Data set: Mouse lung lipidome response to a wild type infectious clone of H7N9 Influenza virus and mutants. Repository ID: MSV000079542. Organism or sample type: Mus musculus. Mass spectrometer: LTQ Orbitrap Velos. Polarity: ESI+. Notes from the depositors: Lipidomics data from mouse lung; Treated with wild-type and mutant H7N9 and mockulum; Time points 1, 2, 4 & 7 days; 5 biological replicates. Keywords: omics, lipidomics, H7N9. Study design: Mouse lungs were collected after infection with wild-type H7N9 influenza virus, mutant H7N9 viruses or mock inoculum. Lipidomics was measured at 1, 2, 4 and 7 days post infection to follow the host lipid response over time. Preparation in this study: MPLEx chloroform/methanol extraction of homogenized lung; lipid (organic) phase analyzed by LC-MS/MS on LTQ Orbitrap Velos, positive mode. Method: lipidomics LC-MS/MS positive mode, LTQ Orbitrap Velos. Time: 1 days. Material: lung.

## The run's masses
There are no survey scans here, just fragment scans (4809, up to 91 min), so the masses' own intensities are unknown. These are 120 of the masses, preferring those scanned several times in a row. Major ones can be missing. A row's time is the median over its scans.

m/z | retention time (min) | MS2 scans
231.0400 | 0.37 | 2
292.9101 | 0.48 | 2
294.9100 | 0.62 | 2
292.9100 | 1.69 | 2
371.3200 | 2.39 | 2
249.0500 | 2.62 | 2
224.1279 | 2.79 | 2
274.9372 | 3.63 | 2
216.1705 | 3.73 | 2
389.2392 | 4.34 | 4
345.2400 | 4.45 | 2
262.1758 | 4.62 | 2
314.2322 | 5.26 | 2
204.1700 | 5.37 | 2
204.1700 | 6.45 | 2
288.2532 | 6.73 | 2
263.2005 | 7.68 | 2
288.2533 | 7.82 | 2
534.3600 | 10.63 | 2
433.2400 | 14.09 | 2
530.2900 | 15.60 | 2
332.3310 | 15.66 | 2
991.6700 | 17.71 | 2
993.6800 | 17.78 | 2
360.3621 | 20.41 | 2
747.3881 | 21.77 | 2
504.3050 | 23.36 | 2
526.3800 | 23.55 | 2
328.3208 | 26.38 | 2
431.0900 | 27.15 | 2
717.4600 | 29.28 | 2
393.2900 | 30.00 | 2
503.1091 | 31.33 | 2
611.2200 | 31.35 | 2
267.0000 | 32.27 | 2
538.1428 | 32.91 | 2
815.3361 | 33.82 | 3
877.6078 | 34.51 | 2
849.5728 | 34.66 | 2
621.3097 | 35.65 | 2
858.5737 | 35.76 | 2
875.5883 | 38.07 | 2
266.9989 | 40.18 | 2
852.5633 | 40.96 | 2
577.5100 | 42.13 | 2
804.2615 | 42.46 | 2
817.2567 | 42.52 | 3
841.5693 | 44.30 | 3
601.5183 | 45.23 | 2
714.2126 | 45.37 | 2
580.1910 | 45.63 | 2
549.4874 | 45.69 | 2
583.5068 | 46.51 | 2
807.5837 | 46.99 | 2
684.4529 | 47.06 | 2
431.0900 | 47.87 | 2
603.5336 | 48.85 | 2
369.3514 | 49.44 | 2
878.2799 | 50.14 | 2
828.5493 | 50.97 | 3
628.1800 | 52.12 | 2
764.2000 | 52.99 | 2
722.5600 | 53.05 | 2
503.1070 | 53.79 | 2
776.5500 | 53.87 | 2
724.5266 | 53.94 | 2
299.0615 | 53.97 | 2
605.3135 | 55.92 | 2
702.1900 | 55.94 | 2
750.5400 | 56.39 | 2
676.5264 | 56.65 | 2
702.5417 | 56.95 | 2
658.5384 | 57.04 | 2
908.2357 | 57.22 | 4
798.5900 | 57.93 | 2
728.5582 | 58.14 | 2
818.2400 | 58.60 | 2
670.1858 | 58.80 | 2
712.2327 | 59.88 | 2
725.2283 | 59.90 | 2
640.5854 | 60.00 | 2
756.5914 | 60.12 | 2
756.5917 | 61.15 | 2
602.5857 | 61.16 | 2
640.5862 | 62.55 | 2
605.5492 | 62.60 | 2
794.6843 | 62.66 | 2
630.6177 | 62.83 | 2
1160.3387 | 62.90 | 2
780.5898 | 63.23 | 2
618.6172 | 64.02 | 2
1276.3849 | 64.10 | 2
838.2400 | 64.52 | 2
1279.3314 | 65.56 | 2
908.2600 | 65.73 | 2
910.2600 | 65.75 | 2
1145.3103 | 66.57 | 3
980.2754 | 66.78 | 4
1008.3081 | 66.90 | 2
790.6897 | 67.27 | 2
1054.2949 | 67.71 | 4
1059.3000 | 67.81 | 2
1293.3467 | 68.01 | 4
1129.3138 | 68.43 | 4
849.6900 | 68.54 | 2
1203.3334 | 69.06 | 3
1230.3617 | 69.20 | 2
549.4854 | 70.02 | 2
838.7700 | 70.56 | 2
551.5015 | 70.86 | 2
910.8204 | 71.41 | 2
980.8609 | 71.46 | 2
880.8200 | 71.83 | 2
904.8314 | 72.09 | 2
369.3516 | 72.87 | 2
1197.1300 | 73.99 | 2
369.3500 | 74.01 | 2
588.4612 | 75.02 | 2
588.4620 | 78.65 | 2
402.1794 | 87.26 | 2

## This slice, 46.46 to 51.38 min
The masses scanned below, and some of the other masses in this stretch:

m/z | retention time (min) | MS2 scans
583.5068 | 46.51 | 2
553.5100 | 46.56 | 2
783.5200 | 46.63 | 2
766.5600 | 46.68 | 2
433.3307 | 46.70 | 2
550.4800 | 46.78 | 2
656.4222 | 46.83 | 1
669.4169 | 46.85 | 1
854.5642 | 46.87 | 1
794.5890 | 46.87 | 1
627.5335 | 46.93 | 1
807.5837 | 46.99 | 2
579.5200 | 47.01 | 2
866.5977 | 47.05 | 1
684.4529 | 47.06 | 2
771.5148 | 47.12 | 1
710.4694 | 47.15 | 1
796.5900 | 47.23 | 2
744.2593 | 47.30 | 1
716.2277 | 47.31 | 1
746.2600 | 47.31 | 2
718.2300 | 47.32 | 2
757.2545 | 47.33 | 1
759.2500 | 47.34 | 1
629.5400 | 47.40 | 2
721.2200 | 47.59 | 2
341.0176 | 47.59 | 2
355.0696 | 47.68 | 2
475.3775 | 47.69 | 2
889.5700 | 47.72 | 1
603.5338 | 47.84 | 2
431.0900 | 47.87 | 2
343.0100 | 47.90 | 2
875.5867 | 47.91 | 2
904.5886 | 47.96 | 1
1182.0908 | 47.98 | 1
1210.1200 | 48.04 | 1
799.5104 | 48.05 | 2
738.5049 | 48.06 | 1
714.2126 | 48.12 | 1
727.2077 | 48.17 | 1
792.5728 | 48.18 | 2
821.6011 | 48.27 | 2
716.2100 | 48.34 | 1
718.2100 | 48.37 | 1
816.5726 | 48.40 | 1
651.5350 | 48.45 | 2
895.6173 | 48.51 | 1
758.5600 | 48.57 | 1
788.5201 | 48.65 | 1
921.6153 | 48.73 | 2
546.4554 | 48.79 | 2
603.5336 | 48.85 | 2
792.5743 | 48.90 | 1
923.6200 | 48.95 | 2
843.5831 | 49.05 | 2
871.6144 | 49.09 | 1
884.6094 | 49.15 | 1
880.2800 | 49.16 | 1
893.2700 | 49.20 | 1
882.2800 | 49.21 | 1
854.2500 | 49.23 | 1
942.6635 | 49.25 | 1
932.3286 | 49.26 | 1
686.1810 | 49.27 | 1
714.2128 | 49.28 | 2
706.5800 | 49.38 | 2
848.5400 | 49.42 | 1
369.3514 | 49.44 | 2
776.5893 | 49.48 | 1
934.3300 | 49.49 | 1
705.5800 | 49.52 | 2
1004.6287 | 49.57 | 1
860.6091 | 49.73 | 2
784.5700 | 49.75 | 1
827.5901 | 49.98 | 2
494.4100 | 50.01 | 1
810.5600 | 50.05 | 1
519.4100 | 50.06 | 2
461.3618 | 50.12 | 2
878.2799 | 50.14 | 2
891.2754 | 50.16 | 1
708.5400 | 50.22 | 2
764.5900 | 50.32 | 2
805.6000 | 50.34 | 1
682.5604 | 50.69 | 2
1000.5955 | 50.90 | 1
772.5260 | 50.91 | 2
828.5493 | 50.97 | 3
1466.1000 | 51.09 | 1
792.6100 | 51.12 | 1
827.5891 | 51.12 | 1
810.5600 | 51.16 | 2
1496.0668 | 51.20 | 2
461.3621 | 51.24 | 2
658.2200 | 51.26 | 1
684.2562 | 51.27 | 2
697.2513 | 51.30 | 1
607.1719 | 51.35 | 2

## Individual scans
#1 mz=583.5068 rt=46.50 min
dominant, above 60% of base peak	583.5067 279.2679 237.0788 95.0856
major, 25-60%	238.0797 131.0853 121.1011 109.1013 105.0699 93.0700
Ion formula probably C39H67O3+. Estimated probability 0.51.
Fragment ions:
93.0700 C7H9+
95.0856 C7H11+
105.0699 C8H9+
109.1013 C8H13+
121.1011 C9H13+
131.0853 C10H11+
279.2679 C19H35O+
583.5067 precursor

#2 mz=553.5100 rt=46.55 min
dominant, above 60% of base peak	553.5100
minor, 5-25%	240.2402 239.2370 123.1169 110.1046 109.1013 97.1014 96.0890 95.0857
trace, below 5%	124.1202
Fragments with one fitting formula: 123.1169 C9H15+, 109.1013 C8H13+, 97.1014 C7H13+, 95.0857 C7H11+.

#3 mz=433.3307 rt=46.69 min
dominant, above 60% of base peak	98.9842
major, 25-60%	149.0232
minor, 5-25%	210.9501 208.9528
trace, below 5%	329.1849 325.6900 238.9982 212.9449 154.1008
Ion formula probably C27H45O4+. Much of the strong signal is not assigned to this ion.

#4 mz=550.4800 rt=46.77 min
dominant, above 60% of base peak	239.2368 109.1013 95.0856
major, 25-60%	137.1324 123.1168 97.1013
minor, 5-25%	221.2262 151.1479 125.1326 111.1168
Fragments with one fitting formula: 151.1479 C11H19+, 137.1324 C10H17+, 125.1326 C9H17+, 123.1168 C9H15+, 111.1168 C8H15+, 109.1013 C8H13+, 97.1013 C7H13+, 95.0856 C7H11+. Ranked ion formulas (unconfirmed): C34H64NO4+ 0.47.

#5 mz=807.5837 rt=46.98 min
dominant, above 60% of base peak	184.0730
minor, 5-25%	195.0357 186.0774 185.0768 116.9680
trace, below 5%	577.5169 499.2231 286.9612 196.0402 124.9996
Probably PC 34:2;O2, C42H80NO10P, as [M+NH4]+. Estimated probability 0.78.
Fragment ions:
124.9996 C2H6O4P+
184.0730 C5H15NO4P+

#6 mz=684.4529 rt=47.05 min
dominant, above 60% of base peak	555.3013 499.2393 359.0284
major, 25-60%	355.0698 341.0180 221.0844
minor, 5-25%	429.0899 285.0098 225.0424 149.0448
Reads as siloxane background ion. Estimated probability 0.95.

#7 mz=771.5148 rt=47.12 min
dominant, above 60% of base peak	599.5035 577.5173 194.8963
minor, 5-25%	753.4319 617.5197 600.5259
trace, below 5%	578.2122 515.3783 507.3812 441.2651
Ion formula probably C42H76O10P+.
Fragment ions:
577.5173 C37H69O4+
599.5035 C39H67O4+

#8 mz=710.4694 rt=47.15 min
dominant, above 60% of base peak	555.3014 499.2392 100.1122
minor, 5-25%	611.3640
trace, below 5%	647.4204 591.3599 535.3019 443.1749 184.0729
Fragments with one fitting formula: 100.1122 C6H14N+. Ranked ion formulas (unconfirmed): C35H68NO13+ 0.17.

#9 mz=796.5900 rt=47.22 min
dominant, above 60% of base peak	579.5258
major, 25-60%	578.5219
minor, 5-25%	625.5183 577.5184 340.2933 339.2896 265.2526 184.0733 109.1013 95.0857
Fragments with one fitting formula: 109.1013 C8H13+, 95.0857 C7H11+.

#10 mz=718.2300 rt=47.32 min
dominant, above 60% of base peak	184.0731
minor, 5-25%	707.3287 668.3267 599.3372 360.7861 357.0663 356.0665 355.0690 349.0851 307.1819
Ranked ion formulas (unconfirmed): C27H45NO19P+ 0.23.

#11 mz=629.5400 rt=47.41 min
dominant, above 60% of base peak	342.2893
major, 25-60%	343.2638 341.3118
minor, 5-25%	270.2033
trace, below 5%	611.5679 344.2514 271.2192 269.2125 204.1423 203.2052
Ion formula probably C41H71O4+. What was isolated is the M+2 isotope of that ion.

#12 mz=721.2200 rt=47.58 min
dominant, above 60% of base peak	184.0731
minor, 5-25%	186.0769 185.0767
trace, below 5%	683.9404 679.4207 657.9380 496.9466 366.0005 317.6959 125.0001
Ranked ion formulas (unconfirmed): C34H38N2NaO14+ 0.15.

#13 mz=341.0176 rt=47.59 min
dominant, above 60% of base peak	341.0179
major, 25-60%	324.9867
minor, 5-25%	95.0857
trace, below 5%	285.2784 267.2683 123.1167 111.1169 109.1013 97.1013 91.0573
Ranked ion formulas (unconfirmed): C10H15O9P2+ 0.52. The first would be C10H14O9P2 as [M+H]+. If C10H15O9P2+: peaks explained: 324.9867 C9H11O9P2+, 123.1167 C9H15+, 109.1013 C8H13+, 97.1013 C7H13+, 95.0857 C7H11+.

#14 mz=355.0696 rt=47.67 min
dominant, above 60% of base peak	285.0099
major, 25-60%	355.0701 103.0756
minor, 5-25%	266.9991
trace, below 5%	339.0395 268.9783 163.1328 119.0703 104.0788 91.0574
Reads as siloxane background ion. Estimated probability 0.95.

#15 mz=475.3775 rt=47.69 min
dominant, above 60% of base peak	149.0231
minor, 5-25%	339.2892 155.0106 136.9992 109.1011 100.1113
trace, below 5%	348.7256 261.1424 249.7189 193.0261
Ion formula probably C30H51O4+. Estimated probability 0.65. Class: Benzene and substituted derivatives.
Possible structures for C30H50O4 [M+H]+ (probability):
2-docosoxycarbonylbenzoic acid, CCCCCCCCCCCCCCCCCCCCCCOC(=O)c1ccccc1C(=O)O (0.14)
Diundecyl phthalate, CCCCCCCCCCCOC(=O)c1ccccc1C(=O)OCCCCCCCCCCC (0.12)
bis(9-methyldecyl) benzene-1,2-dicarboxylate, CC(C)CCCCCCCCOC(=O)c1ccccc1C(=O)OCCCCCCCCC(C)C (0.05)
bis(2-ethylnonyl) benzene-1,2-dicarboxylate, CCCCCCCC(CC)COC(=O)c1ccccc1C(=O)OCC(CC)CCCCCCC (0.03)
2-(20-methylhenicosoxycarbonyl)benzoic acid, CC(C)CCCCCCCCCCCCCCCCCCCOC(=O)c1ccccc1C(=O)O (0.03)
something else (0.63)
Fragment ions:
109.1011 C8H13+
149.0231 C8H5O3+
339.2892 C21H39O3+

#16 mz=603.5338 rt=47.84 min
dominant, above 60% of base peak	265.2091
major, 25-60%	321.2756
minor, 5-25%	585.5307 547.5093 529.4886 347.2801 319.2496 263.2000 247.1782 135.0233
The ion is C39H71O4+. This scan alone may not settle the call.

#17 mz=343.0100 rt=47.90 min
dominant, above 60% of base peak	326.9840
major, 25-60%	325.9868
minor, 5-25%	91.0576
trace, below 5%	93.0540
Reads as inorganic or metal-containing ion. Estimated probability 0.80.

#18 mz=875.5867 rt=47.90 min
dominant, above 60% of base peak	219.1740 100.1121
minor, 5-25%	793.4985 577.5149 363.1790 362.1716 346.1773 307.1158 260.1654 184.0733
Fragments with one fitting formula: 100.1121 C6H14N+.

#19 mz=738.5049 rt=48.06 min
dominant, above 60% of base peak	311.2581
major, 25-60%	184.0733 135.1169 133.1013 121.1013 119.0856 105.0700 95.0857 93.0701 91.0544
The ion is C41H73NO8P+. Estimated probability 1.00. Class: Glycerophospholipids.
Fragment ions:
91.0544 C7H7+
93.0701 C7H9+
95.0857 C7H11+
105.0700 C8H9+
119.0856 C9H11+
121.1013 C9H13+
133.1013 C10H13+
135.1169 C10H15+
184.0733 C5H15NO4P+
311.2581 C19H35O3+

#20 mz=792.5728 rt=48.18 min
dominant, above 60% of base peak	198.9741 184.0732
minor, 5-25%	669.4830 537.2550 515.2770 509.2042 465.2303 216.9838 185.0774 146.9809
Tentatively the lipid PS 36:0 (C42H82NO10P, [M+H]+). Estimated probability 0.62.
Fragment ions:
184.0732 C5H15NO4P+

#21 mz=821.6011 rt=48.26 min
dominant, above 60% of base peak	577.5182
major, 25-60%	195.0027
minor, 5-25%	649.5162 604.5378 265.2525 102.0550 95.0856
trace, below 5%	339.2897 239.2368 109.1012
Fragments with one fitting formula: 102.0550 C4H8NO2+, 95.0856 C7H11+.

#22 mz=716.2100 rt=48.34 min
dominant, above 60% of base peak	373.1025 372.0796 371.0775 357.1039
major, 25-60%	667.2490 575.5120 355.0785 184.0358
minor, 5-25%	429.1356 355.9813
Unassigned.

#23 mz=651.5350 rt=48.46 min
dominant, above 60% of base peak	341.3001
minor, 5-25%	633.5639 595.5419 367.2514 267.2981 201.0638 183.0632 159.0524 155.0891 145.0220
The ion is C43H71O4+. This scan alone may not settle the call. Much of the strong signal is not assigned to this ion.

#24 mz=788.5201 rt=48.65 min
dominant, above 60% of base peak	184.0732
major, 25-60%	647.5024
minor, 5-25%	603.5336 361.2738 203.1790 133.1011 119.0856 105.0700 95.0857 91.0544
The ion is C45H75NO8P+. Estimated probability 1.00. Class: Glycerophospholipids.
Fragment ions:
91.0544 C7H7+
95.0857 C7H11+
105.0700 C8H9+
119.0856 C9H11+
133.1011 C10H13+
184.0732 C5H15NO4P+
203.1790 C15H23+
361.2738 C23H37O3+
603.5336 C39H71O4+
647.5024 C43H67O4+

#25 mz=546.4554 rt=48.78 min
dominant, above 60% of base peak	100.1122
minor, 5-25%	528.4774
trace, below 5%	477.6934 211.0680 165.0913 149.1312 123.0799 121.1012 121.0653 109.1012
Fragments with one fitting formula: 100.1122 C6H14N+. Ranked ion formulas (unconfirmed): C31H64NO4S+ 0.12.

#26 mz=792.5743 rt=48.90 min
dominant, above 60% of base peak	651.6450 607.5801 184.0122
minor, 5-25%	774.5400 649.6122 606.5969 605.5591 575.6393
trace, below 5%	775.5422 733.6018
Probably PS 36:0, C42H82NO10P, as [M+H]+. This scan alone may not settle the call. Estimated probability 0.87.
Fragment ions:
774.5400 C42H79O10P+•

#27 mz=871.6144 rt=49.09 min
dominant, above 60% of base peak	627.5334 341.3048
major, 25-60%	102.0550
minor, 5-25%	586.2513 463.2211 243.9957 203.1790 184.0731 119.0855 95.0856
Fragments with one fitting formula: 119.0855 C9H11+, 102.0550 C4H8NO2+, 95.0856 C7H11+.

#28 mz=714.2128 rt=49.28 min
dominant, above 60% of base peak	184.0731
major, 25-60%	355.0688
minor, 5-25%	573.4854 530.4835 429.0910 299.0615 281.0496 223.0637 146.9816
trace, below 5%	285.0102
Reads as siloxane background ion. This scan alone may not settle the call. Estimated probability 0.93.

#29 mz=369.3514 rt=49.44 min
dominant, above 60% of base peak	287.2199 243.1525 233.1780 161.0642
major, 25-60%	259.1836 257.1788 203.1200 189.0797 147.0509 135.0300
The ion is C27H45+. This scan alone may not settle the call. Much of the strong signal is not assigned to this ion.

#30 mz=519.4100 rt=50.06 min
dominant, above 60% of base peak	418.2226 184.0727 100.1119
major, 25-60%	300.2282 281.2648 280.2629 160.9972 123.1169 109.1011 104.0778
Fragments with one fitting formula: 123.1169 C9H15+, 109.1011 C8H13+, 100.1119 C6H14N+.

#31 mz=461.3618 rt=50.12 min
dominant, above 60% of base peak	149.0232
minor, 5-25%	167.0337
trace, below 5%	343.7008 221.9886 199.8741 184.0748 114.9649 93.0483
C29H49O4+; most likely C29H48O4 as [M+H]+. No structure assigned. Estimated probability 0.97. Class: Benzene and substituted derivatives.
Possible structures for C29H48O4 [M+H]+ (probability):
1-O-decyl 2-O-undecyl benzene-1,2-dicarboxylate, CCCCCCCCCCCOC(=O)c1ccccc1C(=O)OCCCCCCCCCC (0.25)
CCCCCCCCCCCCCCOC(=O)c1ccccc1C(=O)OC(C(C)C)C(C)C (0.04)
2-O-heptan-2-yl 1-O-tetradecyl benzene-1,2-dicarboxylate, CCCCCCCCCCCCCCOC(=O)c1ccccc1C(=O)OC(C)CCCCC (0.03)
1-O-decyl 2-O-(9-methyldecyl) benzene-1,2-dicarboxylate, CCCCCCCCCCOC(=O)c1ccccc1C(=O)OCCCCCCCCC(C)C (0.03)
something else (0.65)
Fragment ions:
149.0232 C8H5O3+
167.0337 C8H7O4+

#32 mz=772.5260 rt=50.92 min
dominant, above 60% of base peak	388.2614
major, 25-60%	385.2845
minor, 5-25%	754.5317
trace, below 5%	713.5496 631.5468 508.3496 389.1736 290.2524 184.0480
The ion is C45H75NO7P+. Estimated probability 0.97. Class: Glycerophospholipids. This scan alone may not settle the call.
Fragment ions:
388.2614 C20H39NO4P+
631.5468 C44H71O2+

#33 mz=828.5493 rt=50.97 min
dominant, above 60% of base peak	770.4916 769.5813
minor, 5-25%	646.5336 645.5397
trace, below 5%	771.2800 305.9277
Ion formula probably C46H80NNaO8P+.

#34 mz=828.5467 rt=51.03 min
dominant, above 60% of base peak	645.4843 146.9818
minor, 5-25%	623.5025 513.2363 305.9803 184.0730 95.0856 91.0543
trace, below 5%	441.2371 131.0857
Lipid PC 38:6 (C46H80NO8P, [M+Na]+); chains and positions are not fixed. Estimated probability 0.92.
Fragment ions:
91.0543 C7H7+
95.0856 C7H11+
146.9818 C2H5NaO4P+
441.2371 C21H39NaO6P+
513.2363 C27H39NaO6P+

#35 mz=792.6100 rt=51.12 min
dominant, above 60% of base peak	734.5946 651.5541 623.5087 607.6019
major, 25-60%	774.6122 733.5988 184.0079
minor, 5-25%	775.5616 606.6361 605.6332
Tentatively the lipid PS O-37:0 (C43H86NO9P, [M+H]+).

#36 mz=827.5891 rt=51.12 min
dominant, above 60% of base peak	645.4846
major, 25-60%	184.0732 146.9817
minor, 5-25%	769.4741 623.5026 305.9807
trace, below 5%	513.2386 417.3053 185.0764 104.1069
Ion formula probably C45H84N2O9P+. This ion alone may not settle the call. Estimated probability 0.75.
Fragment ions:
184.0732 C5H15NO4P+

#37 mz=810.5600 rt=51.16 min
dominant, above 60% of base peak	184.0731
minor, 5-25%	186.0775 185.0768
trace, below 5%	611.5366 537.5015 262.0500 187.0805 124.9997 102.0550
C45H81NO9P+; most likely C45H80NO9P as [M+H]+. No structure assigned. Estimated probability 0.80.
Fragment ions:
184.0731 C5H15NO4P+

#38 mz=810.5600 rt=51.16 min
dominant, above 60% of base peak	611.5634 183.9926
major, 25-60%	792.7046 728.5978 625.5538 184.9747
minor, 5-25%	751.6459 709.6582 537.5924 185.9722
Ion formula probably C45H81NO9P+.
Fragment ions:
183.9926 C7H5O4P+•
625.5538 C42H73O3+

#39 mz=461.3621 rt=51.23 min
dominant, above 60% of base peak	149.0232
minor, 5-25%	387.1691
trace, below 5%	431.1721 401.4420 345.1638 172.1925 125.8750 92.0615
Ion formula probably C29H49O4+. Estimated probability 0.70.
Possible structures for C29H48O4 [M+H]+ (probability):
1-O-decyl 2-O-undecyl benzene-1,2-dicarboxylate, CCCCCCCCCCCOC(=O)c1ccccc1C(=O)OCCCCCCCCCC (0.16)
1-O-decyl 2-O-(9-methyldecyl) benzene-1,2-dicarboxylate, CCCCCCCCCCOC(=O)c1ccccc1C(=O)OCCCCCCCCC(C)C (0.06)
1-O-hexadecyl 2-O-(3-methylbutyl) benzene-1,2-dicarboxylate, CCCCCCCCCCCCCCCCOC(=O)c1ccccc1C(=O)OCCC(C)C (0.05)
CCCCCCCCCCCCCCOC(=O)c1ccccc1C(=O)OC(C)CCC(C)C (0.04)
2-O-(8-methylnonyl) 1-O-undecyl benzene-1,2-dicarboxylate, CCCCCCCCCCCOC(=O)c1ccccc1C(=O)OCCCCCCCC(C)C (0.04)
something else (0.65)
Fragment ions:
149.0232 C8H5O3+

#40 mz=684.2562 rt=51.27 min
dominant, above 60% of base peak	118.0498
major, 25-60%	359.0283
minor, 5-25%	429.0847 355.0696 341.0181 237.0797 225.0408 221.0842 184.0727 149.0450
Reads as siloxane background ion. Estimated probability 0.95.

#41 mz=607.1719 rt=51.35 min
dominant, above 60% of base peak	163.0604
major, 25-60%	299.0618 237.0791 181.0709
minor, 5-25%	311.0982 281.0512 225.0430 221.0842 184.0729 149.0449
No annotation.

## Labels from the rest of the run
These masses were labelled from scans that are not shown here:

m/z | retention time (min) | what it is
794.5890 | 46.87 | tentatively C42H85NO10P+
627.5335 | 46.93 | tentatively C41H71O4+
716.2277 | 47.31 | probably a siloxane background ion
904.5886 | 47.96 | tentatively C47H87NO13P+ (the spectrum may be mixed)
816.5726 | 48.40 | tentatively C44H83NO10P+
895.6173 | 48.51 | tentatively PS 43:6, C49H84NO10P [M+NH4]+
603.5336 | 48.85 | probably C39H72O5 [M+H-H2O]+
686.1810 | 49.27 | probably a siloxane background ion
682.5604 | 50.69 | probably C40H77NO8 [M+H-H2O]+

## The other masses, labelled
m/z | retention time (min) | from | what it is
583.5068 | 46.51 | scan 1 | tentatively C39H67O3+
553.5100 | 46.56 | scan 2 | unlabelled
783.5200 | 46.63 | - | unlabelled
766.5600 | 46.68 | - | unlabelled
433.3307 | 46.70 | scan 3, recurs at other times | tentatively C27H45O4+ (the spectrum may be mixed) (perhaps background, or a peak's tail)
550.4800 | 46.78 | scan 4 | unlabelled
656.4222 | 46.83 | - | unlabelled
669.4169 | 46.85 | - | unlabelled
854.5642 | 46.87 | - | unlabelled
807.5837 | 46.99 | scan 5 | likely PC 34:2;O2, C42H80NO10P [M+NH4]+
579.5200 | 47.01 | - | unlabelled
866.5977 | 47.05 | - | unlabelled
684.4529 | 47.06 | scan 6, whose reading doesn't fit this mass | unlabelled
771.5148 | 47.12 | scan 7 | tentatively C42H76O10P+
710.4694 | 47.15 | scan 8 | unlabelled
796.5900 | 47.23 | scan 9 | unlabelled
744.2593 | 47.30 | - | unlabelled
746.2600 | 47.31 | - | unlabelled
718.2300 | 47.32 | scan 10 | unlabelled
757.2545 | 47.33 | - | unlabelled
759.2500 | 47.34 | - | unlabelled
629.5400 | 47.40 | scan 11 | perhaps an isotope peak of C41H71O4+
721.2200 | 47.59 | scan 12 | unlabelled
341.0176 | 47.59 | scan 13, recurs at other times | unlabelled (perhaps background, or a peak's tail)
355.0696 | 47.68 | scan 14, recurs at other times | probably a siloxane background ion (perhaps background, or a peak's tail)
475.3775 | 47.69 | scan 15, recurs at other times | tentatively C30H51O4+ (perhaps background, or a peak's tail)
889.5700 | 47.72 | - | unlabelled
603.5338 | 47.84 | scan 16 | probably C39H71O4+
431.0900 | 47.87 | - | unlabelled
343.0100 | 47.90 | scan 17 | probably an inorganic or metal-containing ion
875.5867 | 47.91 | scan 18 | unlabelled
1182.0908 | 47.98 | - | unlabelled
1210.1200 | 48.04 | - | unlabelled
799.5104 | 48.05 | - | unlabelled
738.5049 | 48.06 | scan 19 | C41H73NO8P+
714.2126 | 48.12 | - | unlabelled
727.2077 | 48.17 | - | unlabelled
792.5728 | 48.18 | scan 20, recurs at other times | tentatively PS 36:0, C42H82NO10P [M+H]+ (perhaps background, or a peak's tail)
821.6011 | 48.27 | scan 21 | unlabelled
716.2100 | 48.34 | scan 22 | unlabelled
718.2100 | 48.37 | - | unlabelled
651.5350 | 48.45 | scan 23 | probably C43H71O4+ (the spectrum may be mixed)
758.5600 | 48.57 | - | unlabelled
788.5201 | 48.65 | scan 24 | C45H75NO8P+
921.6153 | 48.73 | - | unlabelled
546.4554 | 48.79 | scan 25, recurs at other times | unlabelled (perhaps background, or a peak's tail)
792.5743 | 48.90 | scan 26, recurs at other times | likely PS 36:0, C42H82NO10P [M+H]+ (perhaps background, or a peak's tail)
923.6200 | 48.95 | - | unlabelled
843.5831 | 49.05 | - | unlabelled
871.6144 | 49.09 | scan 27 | unlabelled
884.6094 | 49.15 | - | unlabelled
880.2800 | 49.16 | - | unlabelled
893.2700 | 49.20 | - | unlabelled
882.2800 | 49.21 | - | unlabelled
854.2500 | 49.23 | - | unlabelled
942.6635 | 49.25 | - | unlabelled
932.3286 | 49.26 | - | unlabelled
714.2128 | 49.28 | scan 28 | probably a siloxane background ion
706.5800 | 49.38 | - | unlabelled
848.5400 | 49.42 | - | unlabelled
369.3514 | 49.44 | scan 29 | probably C27H45+ (the spectrum may be mixed)
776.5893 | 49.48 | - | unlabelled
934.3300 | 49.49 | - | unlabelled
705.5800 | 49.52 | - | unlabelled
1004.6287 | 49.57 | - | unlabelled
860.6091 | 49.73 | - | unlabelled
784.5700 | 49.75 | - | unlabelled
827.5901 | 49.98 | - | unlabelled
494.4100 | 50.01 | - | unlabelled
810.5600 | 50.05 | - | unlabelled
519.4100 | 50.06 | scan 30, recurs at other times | unlabelled (perhaps background, or a peak's tail)
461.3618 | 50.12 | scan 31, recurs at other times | probably C29H48O4 [M+H]+ (perhaps background, or a peak's tail)
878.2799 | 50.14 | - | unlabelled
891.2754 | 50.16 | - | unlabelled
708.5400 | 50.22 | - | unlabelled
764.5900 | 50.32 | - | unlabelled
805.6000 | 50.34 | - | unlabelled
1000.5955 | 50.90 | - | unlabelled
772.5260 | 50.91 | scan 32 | probably C45H75NO7P+
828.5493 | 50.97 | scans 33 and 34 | PC 38:6, C46H80NO8P [M+Na]+
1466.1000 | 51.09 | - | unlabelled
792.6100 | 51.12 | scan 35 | tentatively PS O-37:0, C43H86NO9P [M+H]+
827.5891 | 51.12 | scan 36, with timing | probably [M+NH4]+ of the molecule that gives 810.5600 (C45H80NO9P)
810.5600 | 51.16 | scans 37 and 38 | probably C45H80NO9P [M+H]+
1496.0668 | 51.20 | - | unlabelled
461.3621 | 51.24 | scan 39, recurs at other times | tentatively C29H49O4+ (perhaps background, or a peak's tail)
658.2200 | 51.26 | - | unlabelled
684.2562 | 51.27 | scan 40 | probably a siloxane background ion
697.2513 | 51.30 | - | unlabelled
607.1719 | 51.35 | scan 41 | unlabelled

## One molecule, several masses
- At 51.16 min, 2 masses probably come from one molecule, C45H80NO9P: 810.5600 [M+H]+ and 827.5891 [M+NH4]+.